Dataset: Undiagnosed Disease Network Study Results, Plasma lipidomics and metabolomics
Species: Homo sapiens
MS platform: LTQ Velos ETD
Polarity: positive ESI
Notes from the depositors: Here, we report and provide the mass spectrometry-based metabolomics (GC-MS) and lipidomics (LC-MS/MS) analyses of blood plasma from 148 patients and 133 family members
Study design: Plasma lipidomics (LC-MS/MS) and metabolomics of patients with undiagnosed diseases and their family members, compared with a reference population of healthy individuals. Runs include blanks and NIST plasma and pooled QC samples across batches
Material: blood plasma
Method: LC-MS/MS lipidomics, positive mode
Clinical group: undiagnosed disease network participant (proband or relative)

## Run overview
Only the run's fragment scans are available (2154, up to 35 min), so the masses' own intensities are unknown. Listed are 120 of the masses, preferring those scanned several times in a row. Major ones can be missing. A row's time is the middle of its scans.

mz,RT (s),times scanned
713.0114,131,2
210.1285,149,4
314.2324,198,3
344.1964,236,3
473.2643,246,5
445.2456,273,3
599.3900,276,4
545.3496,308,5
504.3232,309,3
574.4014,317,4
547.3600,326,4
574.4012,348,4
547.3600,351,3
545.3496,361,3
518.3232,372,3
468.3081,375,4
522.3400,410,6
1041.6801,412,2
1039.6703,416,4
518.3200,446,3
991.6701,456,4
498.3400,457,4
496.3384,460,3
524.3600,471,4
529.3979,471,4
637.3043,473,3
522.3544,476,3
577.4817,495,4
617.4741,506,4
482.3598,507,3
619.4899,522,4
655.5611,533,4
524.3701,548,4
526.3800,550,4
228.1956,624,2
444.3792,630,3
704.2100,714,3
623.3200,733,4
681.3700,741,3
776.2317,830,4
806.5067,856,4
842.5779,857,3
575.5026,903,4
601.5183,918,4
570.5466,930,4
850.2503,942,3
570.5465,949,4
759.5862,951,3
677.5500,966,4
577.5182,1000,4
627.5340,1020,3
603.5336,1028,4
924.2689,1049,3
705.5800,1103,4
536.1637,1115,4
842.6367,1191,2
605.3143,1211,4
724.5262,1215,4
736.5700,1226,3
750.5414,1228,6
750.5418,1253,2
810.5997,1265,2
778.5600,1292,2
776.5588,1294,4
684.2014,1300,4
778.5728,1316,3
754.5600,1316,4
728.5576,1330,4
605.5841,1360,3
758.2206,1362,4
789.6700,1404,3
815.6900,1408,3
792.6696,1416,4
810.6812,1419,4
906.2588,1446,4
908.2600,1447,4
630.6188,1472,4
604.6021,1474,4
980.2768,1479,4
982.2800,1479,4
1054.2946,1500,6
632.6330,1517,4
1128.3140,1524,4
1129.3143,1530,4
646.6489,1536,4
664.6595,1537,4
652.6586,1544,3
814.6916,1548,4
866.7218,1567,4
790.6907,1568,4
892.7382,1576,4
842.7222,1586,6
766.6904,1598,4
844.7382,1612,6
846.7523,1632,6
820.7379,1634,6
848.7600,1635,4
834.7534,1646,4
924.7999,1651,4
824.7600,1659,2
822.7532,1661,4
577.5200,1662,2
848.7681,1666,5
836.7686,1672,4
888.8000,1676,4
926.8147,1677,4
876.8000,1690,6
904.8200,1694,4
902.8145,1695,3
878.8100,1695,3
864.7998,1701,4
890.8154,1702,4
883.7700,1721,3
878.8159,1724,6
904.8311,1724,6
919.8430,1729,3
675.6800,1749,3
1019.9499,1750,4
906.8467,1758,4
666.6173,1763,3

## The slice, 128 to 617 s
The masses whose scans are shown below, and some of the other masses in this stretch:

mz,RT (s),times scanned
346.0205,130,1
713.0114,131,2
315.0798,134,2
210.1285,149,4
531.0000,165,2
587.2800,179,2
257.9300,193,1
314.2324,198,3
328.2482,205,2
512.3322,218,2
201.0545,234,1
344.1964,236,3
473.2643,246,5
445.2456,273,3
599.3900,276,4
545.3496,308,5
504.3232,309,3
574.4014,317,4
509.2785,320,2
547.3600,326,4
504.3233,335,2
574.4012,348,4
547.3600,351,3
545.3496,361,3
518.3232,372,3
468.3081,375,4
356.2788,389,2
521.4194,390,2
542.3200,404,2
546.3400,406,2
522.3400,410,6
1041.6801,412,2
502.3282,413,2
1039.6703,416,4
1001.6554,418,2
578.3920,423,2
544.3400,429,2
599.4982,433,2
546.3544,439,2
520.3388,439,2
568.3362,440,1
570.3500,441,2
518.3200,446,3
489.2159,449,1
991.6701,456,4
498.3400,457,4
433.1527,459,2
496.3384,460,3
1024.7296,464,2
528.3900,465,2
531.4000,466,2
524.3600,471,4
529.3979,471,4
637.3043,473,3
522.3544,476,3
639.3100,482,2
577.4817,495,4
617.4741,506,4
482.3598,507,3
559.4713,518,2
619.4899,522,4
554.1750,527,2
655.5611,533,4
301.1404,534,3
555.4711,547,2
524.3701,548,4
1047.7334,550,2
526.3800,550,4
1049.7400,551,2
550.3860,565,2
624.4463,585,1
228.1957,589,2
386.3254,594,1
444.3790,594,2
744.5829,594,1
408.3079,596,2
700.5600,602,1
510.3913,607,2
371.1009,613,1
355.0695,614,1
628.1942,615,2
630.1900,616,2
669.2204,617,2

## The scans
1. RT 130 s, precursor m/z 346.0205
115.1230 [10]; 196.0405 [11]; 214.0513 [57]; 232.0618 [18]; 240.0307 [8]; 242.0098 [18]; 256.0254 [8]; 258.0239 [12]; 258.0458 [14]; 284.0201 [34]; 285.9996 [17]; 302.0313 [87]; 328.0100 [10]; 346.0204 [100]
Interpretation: Likely metal adduct ion.

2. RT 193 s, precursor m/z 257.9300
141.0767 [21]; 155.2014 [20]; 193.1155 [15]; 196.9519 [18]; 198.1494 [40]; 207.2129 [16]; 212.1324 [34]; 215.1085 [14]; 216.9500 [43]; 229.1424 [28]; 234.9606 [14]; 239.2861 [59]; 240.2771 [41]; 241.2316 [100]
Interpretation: Unknown.

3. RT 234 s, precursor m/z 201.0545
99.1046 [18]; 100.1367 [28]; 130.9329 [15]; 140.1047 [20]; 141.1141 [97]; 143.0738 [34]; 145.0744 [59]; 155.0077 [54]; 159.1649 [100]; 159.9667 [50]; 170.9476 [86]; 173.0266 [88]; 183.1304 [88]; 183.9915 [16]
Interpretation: Tentative composition C12H9O3+. May be an in-source fragment. Some main peaks are unassigned, so the spectrum may be mixed.

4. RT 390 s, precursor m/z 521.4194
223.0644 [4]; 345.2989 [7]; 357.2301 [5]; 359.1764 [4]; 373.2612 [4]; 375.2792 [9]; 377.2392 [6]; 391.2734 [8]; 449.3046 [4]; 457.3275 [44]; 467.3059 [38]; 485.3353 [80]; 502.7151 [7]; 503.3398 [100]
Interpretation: Tentative composition C32H57O5+. A better scan would help confirm this. Some main peaks are unassigned, so the spectrum may be mixed.

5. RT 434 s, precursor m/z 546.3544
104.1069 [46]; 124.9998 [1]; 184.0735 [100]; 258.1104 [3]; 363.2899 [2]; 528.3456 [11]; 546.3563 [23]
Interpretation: Assigned product ions: 528.3456 C28H51NO6P+, 184.0735 C5H15NO4P+, 104.1069 C5H14NO+. [M+H]+ of LPC 20:3, C28H52NO7P (rule-based lipid annotation).

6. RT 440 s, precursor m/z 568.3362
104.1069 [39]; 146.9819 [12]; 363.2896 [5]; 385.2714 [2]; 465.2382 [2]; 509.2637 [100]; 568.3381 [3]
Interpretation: Elutes with scan 5, and together they fit one molecule, C28H52NO7P, as [M+H]+ there and [M+Na]+ here. That would make the ion C28H52NNaO7P+.

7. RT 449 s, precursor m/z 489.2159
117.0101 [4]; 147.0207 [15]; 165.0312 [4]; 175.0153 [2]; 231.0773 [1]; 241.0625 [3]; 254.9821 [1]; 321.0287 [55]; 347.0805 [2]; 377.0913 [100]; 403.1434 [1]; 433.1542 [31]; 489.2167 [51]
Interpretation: Losses from the precursor: C4H8 to 433.1542. Tentative formulas, best first: C28H35NaO4P+, score 0.21.

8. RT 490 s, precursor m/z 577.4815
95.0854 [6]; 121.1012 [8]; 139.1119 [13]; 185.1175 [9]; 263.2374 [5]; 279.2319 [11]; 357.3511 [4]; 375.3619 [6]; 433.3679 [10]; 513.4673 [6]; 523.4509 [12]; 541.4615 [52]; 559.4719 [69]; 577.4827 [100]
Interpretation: Peaks explained: 559.4719 C36H63O4+, 541.4615 C36H61O3+, 139.1119 C9H15O+. Ion formula C36H65O5+; adduct and structure open.

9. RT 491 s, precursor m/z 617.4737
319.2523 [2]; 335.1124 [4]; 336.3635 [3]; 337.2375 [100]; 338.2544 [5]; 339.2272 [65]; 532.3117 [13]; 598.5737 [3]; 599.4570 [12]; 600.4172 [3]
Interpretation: Tentative composition C36H66NaO6+.

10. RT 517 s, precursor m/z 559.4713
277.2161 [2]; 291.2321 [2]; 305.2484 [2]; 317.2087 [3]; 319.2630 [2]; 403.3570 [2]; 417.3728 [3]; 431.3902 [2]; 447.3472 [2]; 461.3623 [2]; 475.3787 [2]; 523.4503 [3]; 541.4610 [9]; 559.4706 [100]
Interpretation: Assigned product ions: 541.4610 C36H61O3+, 523.4503 C36H59O2+, 417.3728 C28H49O2+. Ion formula C36H63O4+; adduct and structure open. Class: Fatty Acyls.

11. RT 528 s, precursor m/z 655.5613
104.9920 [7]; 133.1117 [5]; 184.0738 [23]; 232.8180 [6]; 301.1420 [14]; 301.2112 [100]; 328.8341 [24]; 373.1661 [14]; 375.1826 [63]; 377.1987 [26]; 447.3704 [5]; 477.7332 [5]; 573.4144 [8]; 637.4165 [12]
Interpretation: Tentative composition C38H75N2O6+. A better scan would help confirm this.

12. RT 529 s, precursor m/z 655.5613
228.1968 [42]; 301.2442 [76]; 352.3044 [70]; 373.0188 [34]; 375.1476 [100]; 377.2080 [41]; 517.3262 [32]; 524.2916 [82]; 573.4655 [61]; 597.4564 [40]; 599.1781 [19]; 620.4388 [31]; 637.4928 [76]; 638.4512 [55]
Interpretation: Tentative composition C38H75N2O6+. A better scan would help confirm this. Some main peaks are unassigned, so the spectrum may be mixed.

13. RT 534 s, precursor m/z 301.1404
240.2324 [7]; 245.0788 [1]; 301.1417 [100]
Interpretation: Losses from the precursor: C4H8 to 245.0788. Tentative composition C16H22NaO4+. A better scan would help confirm this.

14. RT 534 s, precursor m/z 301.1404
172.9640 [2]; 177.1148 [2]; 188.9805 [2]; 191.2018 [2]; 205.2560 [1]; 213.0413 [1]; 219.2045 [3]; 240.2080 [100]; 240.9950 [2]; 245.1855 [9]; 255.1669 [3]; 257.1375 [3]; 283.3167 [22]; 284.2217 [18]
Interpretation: Tentative composition C16H22NaO4+. Some main peaks are unassigned, so the spectrum may be mixed.

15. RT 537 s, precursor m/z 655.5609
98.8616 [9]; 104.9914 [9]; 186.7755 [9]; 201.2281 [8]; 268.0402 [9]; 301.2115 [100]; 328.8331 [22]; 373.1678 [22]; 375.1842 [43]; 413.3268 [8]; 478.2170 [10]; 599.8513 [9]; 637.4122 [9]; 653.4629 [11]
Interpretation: Tentative composition C38H75N2O6+.

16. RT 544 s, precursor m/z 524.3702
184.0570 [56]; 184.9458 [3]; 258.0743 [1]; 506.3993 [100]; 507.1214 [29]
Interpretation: Ion formula C26H55NO7P+; adduct and structure open. Some main peaks are unassigned, so the spectrum may be mixed.

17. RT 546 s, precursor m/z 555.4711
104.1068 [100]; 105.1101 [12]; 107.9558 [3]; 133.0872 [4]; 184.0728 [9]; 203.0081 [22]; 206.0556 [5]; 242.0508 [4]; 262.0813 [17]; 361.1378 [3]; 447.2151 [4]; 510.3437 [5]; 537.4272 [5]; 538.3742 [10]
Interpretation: Small ions: 104.1068 C5H14NO+. Possible markers: 104.1068 (choline). Tentative formulas, best first: C32H63N2O5+, score 0.08.

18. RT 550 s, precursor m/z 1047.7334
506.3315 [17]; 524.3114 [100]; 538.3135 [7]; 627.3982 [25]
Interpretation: Tentative composition C52H109N2O14P2+. A better scan would help confirm this. Some main peaks are unassigned, so the spectrum may be mixed.

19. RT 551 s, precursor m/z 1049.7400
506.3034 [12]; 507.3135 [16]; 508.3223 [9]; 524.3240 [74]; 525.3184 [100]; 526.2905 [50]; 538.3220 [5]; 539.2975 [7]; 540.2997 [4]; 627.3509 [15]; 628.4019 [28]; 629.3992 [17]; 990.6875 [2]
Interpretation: Tentative composition C52H109N2O14P2+. The selected precursor is its M+2 isotope peak.

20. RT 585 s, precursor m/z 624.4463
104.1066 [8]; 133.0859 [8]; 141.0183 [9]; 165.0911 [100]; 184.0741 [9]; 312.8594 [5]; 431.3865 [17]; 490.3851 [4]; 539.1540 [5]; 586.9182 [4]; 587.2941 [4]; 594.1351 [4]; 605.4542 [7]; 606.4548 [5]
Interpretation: Tentative composition C35H62NO8+. A better scan would help confirm this.

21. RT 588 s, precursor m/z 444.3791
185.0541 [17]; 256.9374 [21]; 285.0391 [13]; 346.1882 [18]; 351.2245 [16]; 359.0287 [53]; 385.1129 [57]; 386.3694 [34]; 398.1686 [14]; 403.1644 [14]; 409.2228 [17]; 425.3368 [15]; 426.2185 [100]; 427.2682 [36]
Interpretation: Tentative composition C24H50N3O4+. A better scan would help confirm this. Some main peaks are unassigned, so the spectrum may be mixed.

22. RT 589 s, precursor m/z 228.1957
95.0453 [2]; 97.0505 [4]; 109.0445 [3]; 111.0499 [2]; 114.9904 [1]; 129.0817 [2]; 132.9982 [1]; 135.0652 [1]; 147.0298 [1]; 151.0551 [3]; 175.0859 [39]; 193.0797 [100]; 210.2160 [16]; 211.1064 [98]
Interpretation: Tentative composition C13H26NO2+. Some main peaks are unassigned, so the spectrum may be mixed.

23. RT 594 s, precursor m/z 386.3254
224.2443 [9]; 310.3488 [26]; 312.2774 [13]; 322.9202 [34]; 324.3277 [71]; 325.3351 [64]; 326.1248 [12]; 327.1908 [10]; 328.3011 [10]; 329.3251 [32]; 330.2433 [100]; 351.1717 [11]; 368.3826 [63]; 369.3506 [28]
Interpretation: Tentative composition C22H44NO4+. Some main peaks are unassigned, so the spectrum may be mixed.

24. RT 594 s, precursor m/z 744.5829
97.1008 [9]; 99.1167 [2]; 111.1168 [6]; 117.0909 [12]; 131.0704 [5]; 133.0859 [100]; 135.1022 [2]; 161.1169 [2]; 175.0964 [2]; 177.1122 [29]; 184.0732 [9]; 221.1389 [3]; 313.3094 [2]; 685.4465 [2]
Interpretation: Fragment formulas: 177.1122 C8H17O4+, 133.0859 C6H13O3+, 117.0909 C6H13O2+. Tentatively CCCCCCCCCCCCCCCCOCCOCCOCCOCCOCCOCCOCCOCCOCCOCCOCCO or a related isomer (C38H78O12, [M+NH4]+). Class: Organooxygen compounds.

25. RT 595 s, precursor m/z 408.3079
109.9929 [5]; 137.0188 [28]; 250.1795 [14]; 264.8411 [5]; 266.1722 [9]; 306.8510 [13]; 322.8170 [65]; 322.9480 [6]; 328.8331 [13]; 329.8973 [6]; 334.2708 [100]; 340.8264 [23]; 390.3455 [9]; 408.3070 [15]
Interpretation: Tentative composition C22H43NNaO4+. This ion alone may not settle the call.

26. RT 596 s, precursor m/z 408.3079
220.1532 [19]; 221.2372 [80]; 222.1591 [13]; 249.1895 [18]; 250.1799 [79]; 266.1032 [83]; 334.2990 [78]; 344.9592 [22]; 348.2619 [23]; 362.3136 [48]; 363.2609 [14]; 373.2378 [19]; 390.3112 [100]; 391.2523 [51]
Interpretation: Tentative composition C22H43NNaO4+. This ion alone may not settle the call. Some main peaks are unassigned, so the spectrum may be mixed.

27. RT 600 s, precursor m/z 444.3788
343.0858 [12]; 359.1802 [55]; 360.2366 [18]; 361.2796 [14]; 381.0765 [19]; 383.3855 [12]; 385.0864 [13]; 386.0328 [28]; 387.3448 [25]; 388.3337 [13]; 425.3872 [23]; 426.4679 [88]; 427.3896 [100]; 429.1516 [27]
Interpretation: Likely siloxane background ion. A better scan would help confirm this.

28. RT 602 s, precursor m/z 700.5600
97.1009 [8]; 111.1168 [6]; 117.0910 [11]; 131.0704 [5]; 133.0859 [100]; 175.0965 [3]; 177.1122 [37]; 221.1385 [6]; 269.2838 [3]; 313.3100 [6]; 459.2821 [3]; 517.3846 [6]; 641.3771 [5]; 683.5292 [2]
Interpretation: Small ions: 133.0859 C6H13O3+, 131.0704 C6H11O3+, 117.0910 C6H13O2+, 111.1168 C8H15+, 97.1009 C7H13+. Possible markers: 133.0859 (polyethylene glycol unit).

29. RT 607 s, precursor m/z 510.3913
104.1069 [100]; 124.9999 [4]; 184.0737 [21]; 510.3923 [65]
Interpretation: Assigned ions: 184.0737 C5H15NO4P+, 104.1069 C5H14NO+. Likely the lipid LPC O-18:0 (C26H56NO6P, [M+H]+).

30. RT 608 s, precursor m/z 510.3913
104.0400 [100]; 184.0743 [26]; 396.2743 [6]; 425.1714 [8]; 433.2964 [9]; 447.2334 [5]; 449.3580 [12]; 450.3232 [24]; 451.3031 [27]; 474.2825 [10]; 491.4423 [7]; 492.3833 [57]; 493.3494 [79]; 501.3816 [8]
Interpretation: C26H57NO6P+; most likely C26H56NO6P as [M+H]+. No structure assigned.

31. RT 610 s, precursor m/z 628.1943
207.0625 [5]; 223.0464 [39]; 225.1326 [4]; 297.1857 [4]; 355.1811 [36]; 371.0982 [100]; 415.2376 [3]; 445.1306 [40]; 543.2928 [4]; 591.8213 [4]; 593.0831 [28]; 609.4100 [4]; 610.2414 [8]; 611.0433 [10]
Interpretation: Likely siloxane background ion. A better scan would help confirm this.

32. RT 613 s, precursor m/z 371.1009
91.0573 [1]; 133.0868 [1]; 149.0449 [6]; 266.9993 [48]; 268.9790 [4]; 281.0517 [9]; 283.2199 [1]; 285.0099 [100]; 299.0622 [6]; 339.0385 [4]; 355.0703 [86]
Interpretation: Likely siloxane background ion. A better scan would help confirm this.

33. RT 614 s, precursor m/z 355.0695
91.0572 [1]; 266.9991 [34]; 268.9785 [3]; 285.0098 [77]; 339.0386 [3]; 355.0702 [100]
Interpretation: Likely siloxane background ion.

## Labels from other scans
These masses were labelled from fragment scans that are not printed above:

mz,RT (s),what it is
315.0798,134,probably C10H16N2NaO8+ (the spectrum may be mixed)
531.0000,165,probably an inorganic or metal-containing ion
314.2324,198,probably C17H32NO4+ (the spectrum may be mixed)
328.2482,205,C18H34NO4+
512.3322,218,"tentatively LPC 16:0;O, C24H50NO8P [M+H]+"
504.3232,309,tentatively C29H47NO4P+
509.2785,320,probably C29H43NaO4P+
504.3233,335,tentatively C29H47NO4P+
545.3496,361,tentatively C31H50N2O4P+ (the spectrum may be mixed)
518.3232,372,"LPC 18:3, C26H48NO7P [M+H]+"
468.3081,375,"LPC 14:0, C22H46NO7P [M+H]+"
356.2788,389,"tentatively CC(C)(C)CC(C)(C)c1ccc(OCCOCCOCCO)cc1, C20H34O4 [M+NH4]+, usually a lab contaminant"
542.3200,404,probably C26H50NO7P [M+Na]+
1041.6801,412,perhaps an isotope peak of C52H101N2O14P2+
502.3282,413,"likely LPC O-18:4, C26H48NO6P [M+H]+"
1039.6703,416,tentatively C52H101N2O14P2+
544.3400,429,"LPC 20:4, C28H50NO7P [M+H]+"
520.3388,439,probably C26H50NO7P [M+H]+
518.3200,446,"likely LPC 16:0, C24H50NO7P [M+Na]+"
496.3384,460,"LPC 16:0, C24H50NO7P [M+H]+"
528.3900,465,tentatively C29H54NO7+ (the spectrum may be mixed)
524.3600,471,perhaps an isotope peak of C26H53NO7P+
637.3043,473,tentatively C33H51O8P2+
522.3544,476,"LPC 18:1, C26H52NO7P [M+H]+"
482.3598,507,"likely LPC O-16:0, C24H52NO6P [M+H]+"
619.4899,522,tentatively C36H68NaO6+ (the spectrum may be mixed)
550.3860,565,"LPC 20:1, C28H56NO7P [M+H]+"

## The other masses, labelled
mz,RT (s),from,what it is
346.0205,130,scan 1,probably a metal adduct ion
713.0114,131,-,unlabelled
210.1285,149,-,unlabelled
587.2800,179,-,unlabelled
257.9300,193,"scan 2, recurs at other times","unlabelled (perhaps background, or a peak's tail)"
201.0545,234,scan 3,tentatively C12H9O3+ (the spectrum may be mixed)
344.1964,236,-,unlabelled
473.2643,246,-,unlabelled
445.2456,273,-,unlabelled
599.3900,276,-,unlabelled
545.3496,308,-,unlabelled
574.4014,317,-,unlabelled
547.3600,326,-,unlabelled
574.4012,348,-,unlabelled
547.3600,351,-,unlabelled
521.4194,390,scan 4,tentatively C32H57O5+ (the spectrum may be mixed)
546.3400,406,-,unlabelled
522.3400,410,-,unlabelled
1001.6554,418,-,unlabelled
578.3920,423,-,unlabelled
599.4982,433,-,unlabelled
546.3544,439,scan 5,"LPC 20:3, C28H52NO7P [M+H]+"
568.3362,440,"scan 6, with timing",probably [M+Na]+ of the molecule that gives 546.3544 (LPC 20:3)
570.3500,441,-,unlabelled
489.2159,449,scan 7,unlabelled
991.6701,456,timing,probably [2M+H]+ of the molecule that gives 496.3384 (LPC 16:0)
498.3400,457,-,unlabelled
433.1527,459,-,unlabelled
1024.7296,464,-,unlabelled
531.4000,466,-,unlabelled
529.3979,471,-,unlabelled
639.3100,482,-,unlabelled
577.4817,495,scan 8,C36H65O5+
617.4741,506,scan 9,tentatively C36H66NaO6+
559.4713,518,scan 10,C36H63O4+
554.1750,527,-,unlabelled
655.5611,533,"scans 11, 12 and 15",tentatively C38H75N2O6+
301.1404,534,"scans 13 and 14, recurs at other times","tentatively C16H22NaO4+ (perhaps background, or a peak's tail)"
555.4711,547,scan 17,unlabelled
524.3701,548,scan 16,probably C26H55NO7P+ (the spectrum may be mixed)
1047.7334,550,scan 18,tentatively C52H109N2O14P2+ (the spectrum may be mixed)
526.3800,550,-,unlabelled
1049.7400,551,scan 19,perhaps an isotope peak of C52H109N2O14P2+
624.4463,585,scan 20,tentatively C35H62NO8+
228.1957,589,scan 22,tentatively C13H26NO2+ (the spectrum may be mixed)
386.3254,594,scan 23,tentatively C22H44NO4+ (the spectrum may be mixed)
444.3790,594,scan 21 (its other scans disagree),tentatively C24H50N3O4+ (the spectrum may be mixed)
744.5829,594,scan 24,"tentatively CCCCCCCCCCCCCCCCOCCOCCOCCOCCOCCOCCOCCOCCOCCOCCOCCO or an isomer, C38H78O12 [M+NH4]+, usually a lab contaminant"
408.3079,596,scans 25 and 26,tentatively C22H43NNaO4+
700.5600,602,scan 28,unlabelled
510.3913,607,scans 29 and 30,"likely LPC O-18:0, C26H56NO6P [M+H]+"
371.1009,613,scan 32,probably a siloxane background ion
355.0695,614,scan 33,probably a siloxane background ion
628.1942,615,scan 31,probably a siloxane background ion
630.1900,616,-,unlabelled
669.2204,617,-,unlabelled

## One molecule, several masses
- At 439 s, 2 masses probably come from one molecule, LPC 20:3 (C28H52NO7P): 546.3544 [M+H]+ and 568.3362 [M+Na]+.
- At 460 s, 2 masses probably come from one molecule, LPC 16:0 (C24H50NO7P): 496.3384 [M+H]+ and 991.6701 [2M+H]+.